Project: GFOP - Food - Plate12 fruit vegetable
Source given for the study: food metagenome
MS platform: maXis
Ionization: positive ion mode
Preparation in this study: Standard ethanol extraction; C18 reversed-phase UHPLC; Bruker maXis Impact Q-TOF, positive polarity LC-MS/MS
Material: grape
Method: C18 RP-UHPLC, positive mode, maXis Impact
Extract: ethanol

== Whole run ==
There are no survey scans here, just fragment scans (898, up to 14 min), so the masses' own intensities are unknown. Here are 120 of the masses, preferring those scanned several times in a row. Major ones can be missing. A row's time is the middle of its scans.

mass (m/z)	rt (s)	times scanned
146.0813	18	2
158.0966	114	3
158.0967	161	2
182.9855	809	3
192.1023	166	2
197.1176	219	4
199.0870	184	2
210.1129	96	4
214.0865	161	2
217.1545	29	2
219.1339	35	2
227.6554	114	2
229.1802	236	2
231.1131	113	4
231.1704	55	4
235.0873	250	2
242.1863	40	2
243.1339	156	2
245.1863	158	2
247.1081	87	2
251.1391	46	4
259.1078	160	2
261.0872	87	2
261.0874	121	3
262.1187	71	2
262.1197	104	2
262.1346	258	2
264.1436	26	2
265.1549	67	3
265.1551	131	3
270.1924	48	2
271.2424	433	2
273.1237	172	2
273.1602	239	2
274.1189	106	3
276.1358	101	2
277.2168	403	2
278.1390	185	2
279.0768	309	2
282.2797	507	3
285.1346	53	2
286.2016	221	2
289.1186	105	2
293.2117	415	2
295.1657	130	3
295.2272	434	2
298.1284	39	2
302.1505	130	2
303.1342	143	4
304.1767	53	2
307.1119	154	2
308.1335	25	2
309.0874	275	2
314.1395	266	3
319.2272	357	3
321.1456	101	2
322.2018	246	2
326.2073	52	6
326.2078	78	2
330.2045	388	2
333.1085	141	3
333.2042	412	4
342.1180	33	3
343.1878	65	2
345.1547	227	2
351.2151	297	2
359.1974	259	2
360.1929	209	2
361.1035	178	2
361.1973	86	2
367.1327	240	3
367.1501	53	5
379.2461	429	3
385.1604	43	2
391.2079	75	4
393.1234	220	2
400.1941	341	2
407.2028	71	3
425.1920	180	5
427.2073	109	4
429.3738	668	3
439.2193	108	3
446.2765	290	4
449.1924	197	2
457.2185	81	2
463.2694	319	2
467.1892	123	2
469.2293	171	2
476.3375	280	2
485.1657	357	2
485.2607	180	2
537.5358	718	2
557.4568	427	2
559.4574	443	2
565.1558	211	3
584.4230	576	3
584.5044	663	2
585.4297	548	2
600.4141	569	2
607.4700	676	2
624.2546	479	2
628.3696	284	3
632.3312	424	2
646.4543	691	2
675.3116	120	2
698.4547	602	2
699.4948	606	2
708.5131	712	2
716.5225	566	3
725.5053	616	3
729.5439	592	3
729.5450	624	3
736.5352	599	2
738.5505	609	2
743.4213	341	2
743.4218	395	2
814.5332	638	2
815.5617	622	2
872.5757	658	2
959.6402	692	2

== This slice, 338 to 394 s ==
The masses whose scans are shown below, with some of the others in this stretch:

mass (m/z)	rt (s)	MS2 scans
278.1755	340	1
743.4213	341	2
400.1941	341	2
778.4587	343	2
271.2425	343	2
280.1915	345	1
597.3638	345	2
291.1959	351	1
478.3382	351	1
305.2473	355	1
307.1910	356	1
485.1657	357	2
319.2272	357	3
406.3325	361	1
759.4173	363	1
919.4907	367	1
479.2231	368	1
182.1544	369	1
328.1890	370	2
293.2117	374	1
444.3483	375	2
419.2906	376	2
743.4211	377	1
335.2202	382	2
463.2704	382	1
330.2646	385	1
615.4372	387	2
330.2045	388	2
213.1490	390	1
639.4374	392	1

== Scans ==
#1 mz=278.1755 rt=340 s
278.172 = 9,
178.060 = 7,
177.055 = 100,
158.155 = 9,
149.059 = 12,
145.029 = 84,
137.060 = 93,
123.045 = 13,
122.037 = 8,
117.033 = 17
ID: Composition C16H24NO3+; not identified further.
Assigned peaks:
  177.055 C10H9O3+ (C6H15N lost)
  145.029 C9H5O2+
  137.060 C8H9O2+ (C8H15NO lost)
  123.045 C7H7O2+ (C9H17NO lost)

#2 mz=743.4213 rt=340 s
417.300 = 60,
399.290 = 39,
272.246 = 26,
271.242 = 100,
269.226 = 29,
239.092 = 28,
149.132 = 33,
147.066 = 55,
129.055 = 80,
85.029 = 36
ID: C38H63O14+; most likely C38H62O14 as [M+H]+. No structure assigned. Likely class: Prenol lipids.
Assigned peaks:
  417.300 C26H41O4+
  399.290 C26H39O3+
  271.242 C20H31+
  269.226 C20H29+
  239.092 C12H15O5+
  149.132 C11H17+
  147.066 C6H11O4+
  129.055 C6H9O3+
  85.029 C4H5O2+

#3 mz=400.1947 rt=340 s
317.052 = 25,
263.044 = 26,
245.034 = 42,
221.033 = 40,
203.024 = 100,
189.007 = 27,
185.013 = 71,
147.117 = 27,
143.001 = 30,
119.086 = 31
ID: By mass alone: 147.117 C11H15+, 119.086 C9H11+. Formula: undetermined. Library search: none.

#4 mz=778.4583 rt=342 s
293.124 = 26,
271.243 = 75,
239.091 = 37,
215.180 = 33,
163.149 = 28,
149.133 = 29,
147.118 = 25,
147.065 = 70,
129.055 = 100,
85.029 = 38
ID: C38H68NO15+; most likely C38H64O15 as [M+NH4]+. No structure assigned. Likely class: Prenol lipids.
Assigned peaks:
  293.124 C12H21O8+
  271.243 C20H31+
  215.180 C16H23+
  163.149 C12H19+
  149.133 C11H17+
  147.118 C11H15+
  147.065 C6H11O4+
  129.055 C6H9O3+
  85.029 C4H5O2+

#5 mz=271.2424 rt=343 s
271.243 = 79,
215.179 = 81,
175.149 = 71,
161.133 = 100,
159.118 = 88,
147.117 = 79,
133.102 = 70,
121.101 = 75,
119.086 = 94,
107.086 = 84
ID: Composition C20H31+; not identified further.
Assigned peaks:
  271.243 C20H31+ (precursor)
  215.179 C16H23+ (C4H8 lost)
  175.149 C13H19+ (C7H12 lost)
  161.133 C12H17+ (C8H14 lost)
  159.118 C12H15+ (C8H16 lost)
  147.117 C11H15+ (C9H16 lost)
  133.102 C10H13+ (C10H18 lost)
  121.101 C9H13+ (C11H18 lost)
  119.086 C9H11+ (C11H20 lost)
  107.086 C8H11+ (C12H20 lost)

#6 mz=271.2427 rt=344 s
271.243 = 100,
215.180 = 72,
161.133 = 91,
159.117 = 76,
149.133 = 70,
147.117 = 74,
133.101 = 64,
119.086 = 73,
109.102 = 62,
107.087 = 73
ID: Composition C20H31+; not identified further.
Assigned peaks:
  271.243 C20H31+ (precursor)
  215.180 C16H23+ (C4H8 lost)
  161.133 C12H17+ (C8H14 lost)
  159.117 C12H15+ (C8H16 lost)
  149.133 C11H17+ (C9H14 lost)
  147.117 C11H15+ (C9H16 lost)
  133.101 C10H13+ (C10H18 lost)
  119.086 C9H11+ (C11H20 lost)
  109.102 C8H13+ (C12H18 lost)
  107.087 C8H11+ (C12H20 lost)

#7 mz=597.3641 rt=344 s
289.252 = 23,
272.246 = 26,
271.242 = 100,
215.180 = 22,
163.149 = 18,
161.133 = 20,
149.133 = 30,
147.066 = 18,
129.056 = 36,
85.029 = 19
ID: Composition C32H53O10+; not identified further. Likely class: Prenol lipids.
Assigned peaks:
  289.252 C20H33O+
  271.242 C20H31+
  215.180 C16H23+
  163.149 C12H19+
  161.133 C12H17+
  149.133 C11H17+
  147.066 C6H11O4+
  129.056 C6H9O3+
  85.029 C4H5O2+

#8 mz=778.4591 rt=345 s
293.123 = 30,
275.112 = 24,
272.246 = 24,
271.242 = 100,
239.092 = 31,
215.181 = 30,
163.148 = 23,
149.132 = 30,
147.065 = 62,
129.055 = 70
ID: C38H68NO15+; most likely C38H64O15 as [M+NH4]+. No structure assigned. Likely class: Prenol lipids.
Assigned peaks:
  293.123 C12H21O8+
  275.112 C12H19O7+
  271.242 C20H31+
  239.092 C12H15O5+
  215.181 C16H23+
  163.148 C12H19+
  147.065 C6H11O4+
  129.055 C6H9O3+

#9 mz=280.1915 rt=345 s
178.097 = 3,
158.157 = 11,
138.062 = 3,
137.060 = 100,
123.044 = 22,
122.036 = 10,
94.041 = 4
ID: Composition C16H26NO3+; not identified further. Likely class: Phenols.
Assigned peaks:
  137.060 C8H9O2+ (C8H17NO lost)
  123.044 C7H7O2+ (C9H19NO lost)

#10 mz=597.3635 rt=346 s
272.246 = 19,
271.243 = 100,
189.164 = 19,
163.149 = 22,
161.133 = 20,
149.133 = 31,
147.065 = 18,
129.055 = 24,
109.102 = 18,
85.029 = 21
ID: Composition C32H53O10+; not identified further. Likely class: Prenol lipids.
Assigned peaks:
  271.243 C20H31+
  189.164 C14H21+
  163.149 C12H19+
  161.133 C12H17+
  149.133 C11H17+
  147.065 C6H11O4+
  129.055 C6H9O3+
  109.102 C8H13+
  85.029 C4H5O2+

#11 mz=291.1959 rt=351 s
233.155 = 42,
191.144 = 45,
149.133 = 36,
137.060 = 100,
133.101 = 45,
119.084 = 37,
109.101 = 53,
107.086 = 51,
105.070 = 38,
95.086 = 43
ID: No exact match. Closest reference: Sclareolide, CC1(C)CCCC2(C)C1CCC1(C)OC(=O)CC12 ([M+H-H2O]+ 233.1900), shifted by +58.0055 (+C2H2O2). That gives C18H27O3+. The scaffold is a hypothesis.
Assigned peaks:
  191.144 C13H19O+ (C5H8O2 lost)
  149.133 C11H17+ (C7H10O3 lost)
  137.060 C8H9O2+ (C10H18O lost)
  133.101 C10H13+ (C8H14O3 lost)
  109.101 C8H13+ (C10H14O3 lost)
  107.086 C8H11+ (C10H16O3 lost)
  105.070 C8H9+ (C10H18O3 lost)
  95.086 C7H11+ (C11H16O3 lost)

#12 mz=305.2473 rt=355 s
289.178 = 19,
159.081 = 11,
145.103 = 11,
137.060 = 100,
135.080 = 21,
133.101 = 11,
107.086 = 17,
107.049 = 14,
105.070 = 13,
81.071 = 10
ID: Ranked ion formulas (unconfirmed): C20H33O2+, score 0.55. Under C20H33O2+: assigned product ions: 159.081 C11H11O+, 137.060 C8H9O2+, 135.080 C9H11O+, 133.101 C10H13+, 107.086 C8H11+, 107.049 C7H7O+, 105.070 C8H9+, 81.071 C6H9+. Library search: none.

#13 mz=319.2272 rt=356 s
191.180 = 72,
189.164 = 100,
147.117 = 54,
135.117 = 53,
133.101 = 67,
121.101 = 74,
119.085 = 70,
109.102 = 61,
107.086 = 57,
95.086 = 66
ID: Composition C20H31O3+; not identified further.
Assigned peaks:
  191.180 C14H23+ (C6H8O3 lost)
  189.164 C14H21+ (C6H10O3 lost)
  147.117 C11H15+ (C9H16O3 lost)
  135.117 C10H15+ (C10H16O3 lost)
  133.101 C10H13+ (C10H18O3 lost)
  121.101 C9H13+ (C11H18O3 lost)
  119.085 C9H11+
  109.102 C8H13+
  107.086 C8H11+
  95.086 C7H11+

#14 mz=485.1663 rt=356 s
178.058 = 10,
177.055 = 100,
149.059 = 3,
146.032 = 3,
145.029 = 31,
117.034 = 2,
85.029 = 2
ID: Composition C22H29O12+; not identified further.
Assigned peaks:
  177.055 C10H9O3+
  145.029 C9H5O2+

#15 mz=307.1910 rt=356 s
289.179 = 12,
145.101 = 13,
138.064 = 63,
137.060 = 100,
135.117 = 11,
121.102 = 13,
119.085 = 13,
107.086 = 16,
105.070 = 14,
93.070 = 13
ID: By mass alone: 145.101 C11H13+, 135.117 C10H15+, 121.102 C9H13+, 107.086 C8H11+, 105.070 C8H9+, 93.070 C7H9+. Formula: undetermined. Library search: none.

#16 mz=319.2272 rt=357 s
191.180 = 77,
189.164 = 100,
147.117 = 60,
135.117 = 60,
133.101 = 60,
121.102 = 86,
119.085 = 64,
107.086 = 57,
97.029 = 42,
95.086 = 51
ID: Composition C20H31O3+; not identified further.
Assigned peaks:
  191.180 C14H23+ (C6H8O3 lost)
  189.164 C14H21+ (C6H10O3 lost)
  147.117 C11H15+ (C9H16O3 lost)
  135.117 C10H15+ (C10H16O3 lost)
  133.101 C10H13+ (C10H18O3 lost)
  121.102 C9H13+ (C11H18O3 lost)
  119.085 C9H11+
  107.086 C8H11+
  97.029 C5H5O2+
  95.086 C7H11+

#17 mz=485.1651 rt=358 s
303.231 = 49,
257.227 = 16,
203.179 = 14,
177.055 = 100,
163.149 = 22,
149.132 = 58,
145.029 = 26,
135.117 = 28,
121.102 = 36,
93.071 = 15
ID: Composition C22H29O12+; not identified further. This scan alone may not settle the call.
Assigned peaks:
  177.055 C10H9O3+
  163.149 C12H19+
  149.132 C11H17+
  145.029 C9H5O2+
  135.117 C10H15+
  121.102 C9H13+
  93.071 C7H9+

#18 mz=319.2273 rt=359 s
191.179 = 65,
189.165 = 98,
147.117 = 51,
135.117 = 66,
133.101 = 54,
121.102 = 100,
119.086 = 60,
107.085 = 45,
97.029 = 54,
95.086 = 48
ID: Composition C20H31O3+; not identified further.
Assigned peaks:
  191.179 C14H23+ (C6H8O3 lost)
  189.165 C14H21+ (C6H10O3 lost)
  147.117 C11H15+ (C9H16O3 lost)
  135.117 C10H15+ (C10H16O3 lost)
  133.101 C10H13+ (C10H18O3 lost)
  121.102 C9H13+ (C11H18O3 lost)
  119.086 C9H11+
  107.085 C8H11+
  97.029 C5H5O2+
  95.086 C7H11+

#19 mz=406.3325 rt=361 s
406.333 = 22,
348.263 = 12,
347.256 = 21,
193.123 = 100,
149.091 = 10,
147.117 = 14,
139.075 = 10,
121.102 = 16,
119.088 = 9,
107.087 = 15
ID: Best ion formula, uncertain: C25H44NO3+.
Assigned peaks:
  406.333 C25H44NO3+ (precursor)
  193.123 C12H17O2+
  147.117 C11H15+
  139.075 C8H11O2+
  121.102 C9H13+
  107.087 C8H11+

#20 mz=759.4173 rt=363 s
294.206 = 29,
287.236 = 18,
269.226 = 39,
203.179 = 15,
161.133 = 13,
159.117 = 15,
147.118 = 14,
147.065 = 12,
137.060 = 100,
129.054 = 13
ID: C38H63O15+; most likely C38H62O15 as [M+H]+. No structure assigned. Likely class: Prenol lipids.
Assigned peaks:
  269.226 C20H29+
  203.179 C15H23+
  161.133 C12H17+
  159.117 C12H15+
  147.118 C11H15+
  147.065 C6H11O4+
  137.060 C8H9O2+
  129.054 C6H9O3+

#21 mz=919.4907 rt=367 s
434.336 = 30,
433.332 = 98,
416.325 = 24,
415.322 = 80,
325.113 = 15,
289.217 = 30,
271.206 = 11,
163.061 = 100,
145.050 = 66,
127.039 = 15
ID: C45H75O19+; most likely C45H74O19 as [M+H]+. No structure assigned. Likely class: Steroids and steroid derivatives.
Candidates for C45H74O19 [M+H]+, with the chance of each:
  CC1=C(CCC(C)COC2OC(CO)C(O)C(O)C2O)OC2CC3C4CCC5CC(OC6OC(CO)C(O)C(O)C6OC6OC(CO)C(O)C(O)C6O)C(O)CC5(C)C4CCC3(C)C12, p=4%
  CC1CCC2(OC1)OC1CC3C4CCC5CC(OC6OC(CO)C(O)C(OC7OC(CO)C(O)C(O)C7OC7OC(CO)C(O)C(O)C7O)C6O)C(O)CC5(C)C4CCC3(C)C1C2C, p=4%
  CC1CCC2(OC1)OC1CC3C4CCC5CC(OC6OC(CO)C(OC7OC(CO)C(O)C(O)C7O)C(O)C6OC6OC(CO)C(O)C(O)C6O)C(O)CC5(C)C4CCC3(C)C1C2C, p=3%
  none of these, p=89%
Assigned peaks:
  433.332 C27H45O4+
  415.322 C27H43O3+
  325.113 C12H21O10+
  289.217 C19H29O2+
  271.206 C19H27O+
  163.061 C6H11O5+
  145.050 C6H9O4+
  127.039 C6H7O3+

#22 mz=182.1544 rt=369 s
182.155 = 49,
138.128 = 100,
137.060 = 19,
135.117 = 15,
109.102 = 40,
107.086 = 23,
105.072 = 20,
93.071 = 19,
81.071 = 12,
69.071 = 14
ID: Best ion formula, uncertain: C11H20NO+. This spectrum alone may not be enough to confirm it.
Assigned peaks:
  182.155 C11H20NO+ (precursor)
  138.128 C9H16N+ (C2H4O lost)
  135.117 C10H15+ (CH5NO lost)
  109.102 C8H13+ (C3H7NO lost)
  107.086 C8H11+ (C3H9NO lost)
  93.071 C7H9+ (C4H11NO lost)
  81.071 C6H9+ (C5H11NO lost)

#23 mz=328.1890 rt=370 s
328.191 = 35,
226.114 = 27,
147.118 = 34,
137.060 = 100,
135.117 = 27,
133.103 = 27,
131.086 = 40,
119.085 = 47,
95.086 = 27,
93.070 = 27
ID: Best ion formula, uncertain: C18H27NNaO3+.
Assigned peaks:
  328.191 C18H27NNaO3+ (precursor)
  147.118 C11H15+ (C7H12NNaO3 lost)
  137.060 C8H9O2+ (C10H18NNaO lost)
  135.117 C10H15+ (C8H12NNaO3 lost)
  131.086 C10H11+ (C8H16NNaO3 lost)
  119.085 C9H11+
  95.086 C7H11+
  93.070 C7H9+

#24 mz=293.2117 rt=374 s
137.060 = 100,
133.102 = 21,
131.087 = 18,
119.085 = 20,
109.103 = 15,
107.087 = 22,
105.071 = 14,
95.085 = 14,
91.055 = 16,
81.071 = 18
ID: Ranked ion formulas (unconfirmed): C18H29O3+, score 0.89. Under C18H29O3+: assigned product ions: 137.060 C8H9O2+, 133.102 C10H13+, 119.085 C9H11+, 105.071 C8H9+, 95.085 C7H11+, 91.055 C7H7+. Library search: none.

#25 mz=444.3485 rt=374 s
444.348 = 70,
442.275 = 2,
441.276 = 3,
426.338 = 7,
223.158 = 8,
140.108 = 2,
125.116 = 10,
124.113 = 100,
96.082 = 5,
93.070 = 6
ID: Ranked ion formulas (unconfirmed): C28H46NO3+, score 0.93. Top candidate: [M+H]+ of C28H45NO3. Under C28H46NO3+: peaks explained: 426.338 C28H44NO2+, 124.113 C8H14N+, 96.082 C6H10N+, 93.070 C7H9+. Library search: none.

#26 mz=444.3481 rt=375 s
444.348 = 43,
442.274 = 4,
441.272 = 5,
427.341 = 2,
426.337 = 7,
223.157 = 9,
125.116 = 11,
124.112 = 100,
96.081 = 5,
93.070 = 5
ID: Formula only (level 4): C28H45NO3, [M+H]+.
Assigned peaks:
  444.348 C28H46NO3+ (precursor)
  426.337 C28H44NO2+ (H2O lost)
  124.112 C8H14N+
  96.081 C6H10N+
  93.070 C7H9+

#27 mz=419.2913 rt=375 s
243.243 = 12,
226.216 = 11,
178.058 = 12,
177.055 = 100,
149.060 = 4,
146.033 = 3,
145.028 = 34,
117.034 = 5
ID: C24H39N2O4+; most likely C24H38N2O4 as [M+H]+. No structure assigned.
Assigned peaks:
  243.243 C14H31N2O+ (C10H8O3 lost)
  226.216 C14H28NO+ (C10H11NO3 lost)
  177.055 C10H9O3+
  145.028 C9H5O2+
  117.034 C8H5O+

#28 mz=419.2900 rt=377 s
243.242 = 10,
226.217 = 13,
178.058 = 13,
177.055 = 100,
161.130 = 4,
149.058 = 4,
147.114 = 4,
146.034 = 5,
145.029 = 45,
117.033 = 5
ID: C24H39N2O4+; most likely C24H38N2O4 as [M+H]+. No structure assigned.
Assigned peaks:
  226.217 C14H28NO+ (C10H11NO3 lost)
  177.055 C10H9O3+
  145.029 C9H5O2+
  117.033 C8H5O+

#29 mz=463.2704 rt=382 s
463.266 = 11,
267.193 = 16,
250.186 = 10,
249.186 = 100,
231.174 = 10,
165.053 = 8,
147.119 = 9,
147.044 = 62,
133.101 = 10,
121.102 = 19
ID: By mass alone: 133.101 C10H13+, 121.102 C9H13+. Formula: undetermined. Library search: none.

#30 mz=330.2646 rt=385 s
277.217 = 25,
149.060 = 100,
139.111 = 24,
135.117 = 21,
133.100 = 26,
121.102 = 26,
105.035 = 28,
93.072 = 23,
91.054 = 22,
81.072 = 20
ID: By mass alone: 121.102 C9H13+, 91.054 C7H7+. Often a marker: 91.054 (benzyl or tropylium); isomers are possible. Ranked ion formulas (unconfirmed): C18H36NO4+, score 0.45. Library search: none.

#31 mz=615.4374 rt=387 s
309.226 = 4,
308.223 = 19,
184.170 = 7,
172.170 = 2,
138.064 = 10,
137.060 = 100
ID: Composition C36H59N2O6+; not identified further. Likely class: Phenols.
Assigned peaks:
  308.223 C18H30NO3+
  184.170 C11H22NO+
  137.060 C8H9O2+

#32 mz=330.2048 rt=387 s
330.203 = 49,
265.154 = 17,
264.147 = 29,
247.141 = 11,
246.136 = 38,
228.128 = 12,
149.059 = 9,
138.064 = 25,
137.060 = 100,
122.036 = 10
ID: Formula: undetermined. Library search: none.

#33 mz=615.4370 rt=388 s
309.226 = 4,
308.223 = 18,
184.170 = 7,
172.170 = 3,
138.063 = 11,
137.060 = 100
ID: Composition C36H59N2O6+; not identified further. Likely class: Phenols.
Assigned peaks:
  308.223 C18H30NO3+
  184.170 C11H22NO+
  137.060 C8H9O2+

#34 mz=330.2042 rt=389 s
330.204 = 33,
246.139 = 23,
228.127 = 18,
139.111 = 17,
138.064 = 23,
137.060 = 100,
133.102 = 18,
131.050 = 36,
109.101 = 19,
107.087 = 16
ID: Best ion formula, uncertain: C18H29NNaO3+.
Candidates for C18H29NO3 [M+Na]+, with the chance of each:
  Dihydrocapsaicin, COc1cc(CNC(=O)CCCCCCC(C)C)ccc1O, p=36%
  n-vanillyldecanamide, CCCCCCCCCC(=O)NCc1ccc(O)c(OC)c1, p=7%
  N-[(4-hydroxy-3-methoxyphenyl)methyl]-7-methylnonanamide, CCC(C)CCCCCC(=O)NCc1ccc(O)c(OC)c1, p=6%
  none of these, p=51%
Assigned peaks:
  330.204 C18H29NNaO3+ (precursor)
  139.111 C9H15O+ (C9H14NNaO2 lost)
  137.060 C8H9O2+ (C10H20NNaO lost)
  133.102 C10H13+ (C8H16NNaO3 lost)
  131.050 C9H7O+
  109.101 C8H13+
  107.087 C8H11+

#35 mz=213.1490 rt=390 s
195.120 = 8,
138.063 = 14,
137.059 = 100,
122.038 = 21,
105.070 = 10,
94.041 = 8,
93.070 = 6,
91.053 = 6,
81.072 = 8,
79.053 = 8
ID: Best ion formula, uncertain: C12H21O3+. This spectrum alone may not be enough to confirm it. Much of the strong signal is not assigned to this ion.

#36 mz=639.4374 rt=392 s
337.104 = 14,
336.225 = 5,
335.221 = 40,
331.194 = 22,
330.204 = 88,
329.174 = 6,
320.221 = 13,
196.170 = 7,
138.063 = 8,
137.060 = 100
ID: Composition C38H59N2O6+; not identified further.
Candidates for C19H29NO3 [2M+H]+, with the chance of each:
  N-[(4-hydroxy-3-methoxyphenyl)methyl]undec-10-enamide, C=CCCCCCCCCC(=O)NCc1ccc(O)c(OC)c1, p=28%
  Homocapsaicin, COc1cc(CNC(=O)CCCCCC=CC(C)C)ccc1O, p=15%
  N-[(4-hydroxy-3-methoxyphenyl)methyl]-8-methyldec-6-enamide, CCC(C)C=CCCCCC(=O)NCc1ccc(O)c(OC)c1, p=8%
  none of these, p=49%
Assigned peaks:
  331.194 C23H25NO+•
  329.174 C20H25O4+
  196.170 C12H22NO+
  137.060 C8H9O2+

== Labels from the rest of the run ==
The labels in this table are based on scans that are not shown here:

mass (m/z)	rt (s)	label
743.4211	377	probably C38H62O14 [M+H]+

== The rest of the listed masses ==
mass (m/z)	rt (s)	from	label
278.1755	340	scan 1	C16H24NO3+
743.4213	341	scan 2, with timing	probably [M+H-H2O]+ of the molecule that gives 778.4587 (C38H64O15)
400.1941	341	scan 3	unknown
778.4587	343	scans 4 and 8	probably C38H64O15 [M+NH4]+
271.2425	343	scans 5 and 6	C20H31+
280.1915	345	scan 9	C16H26NO3+
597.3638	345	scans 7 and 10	C32H53O10+
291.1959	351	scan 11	C18H27O3+
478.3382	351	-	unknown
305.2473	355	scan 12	unknown
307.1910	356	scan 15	unknown
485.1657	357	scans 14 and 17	C22H29O12+
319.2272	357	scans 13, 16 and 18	C20H31O3+
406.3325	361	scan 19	tentatively C25H44NO3+
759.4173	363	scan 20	probably C38H62O15 [M+H]+
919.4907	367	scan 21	probably C45H74O19 [M+H]+
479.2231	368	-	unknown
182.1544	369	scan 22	tentatively C11H20NO+
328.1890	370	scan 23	tentatively C18H27NNaO3+
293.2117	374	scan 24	unknown
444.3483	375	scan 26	probably C28H45NO3 [M+H]+
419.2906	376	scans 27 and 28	probably C24H38N2O4 [M+H]+
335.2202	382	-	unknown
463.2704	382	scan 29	unknown
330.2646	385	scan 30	unknown
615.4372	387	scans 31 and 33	C36H59N2O6+
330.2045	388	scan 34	tentatively C18H29NNaO3+
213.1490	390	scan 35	tentatively C12H21O3+ (the spectrum may be mixed)
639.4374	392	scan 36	C38H59N2O6+

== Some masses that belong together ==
- At 343 s, 2 masses probably come from one molecule, C38H64O15: 778.4587 [M+NH4]+ and 743.4213 [M+H-H2O]+.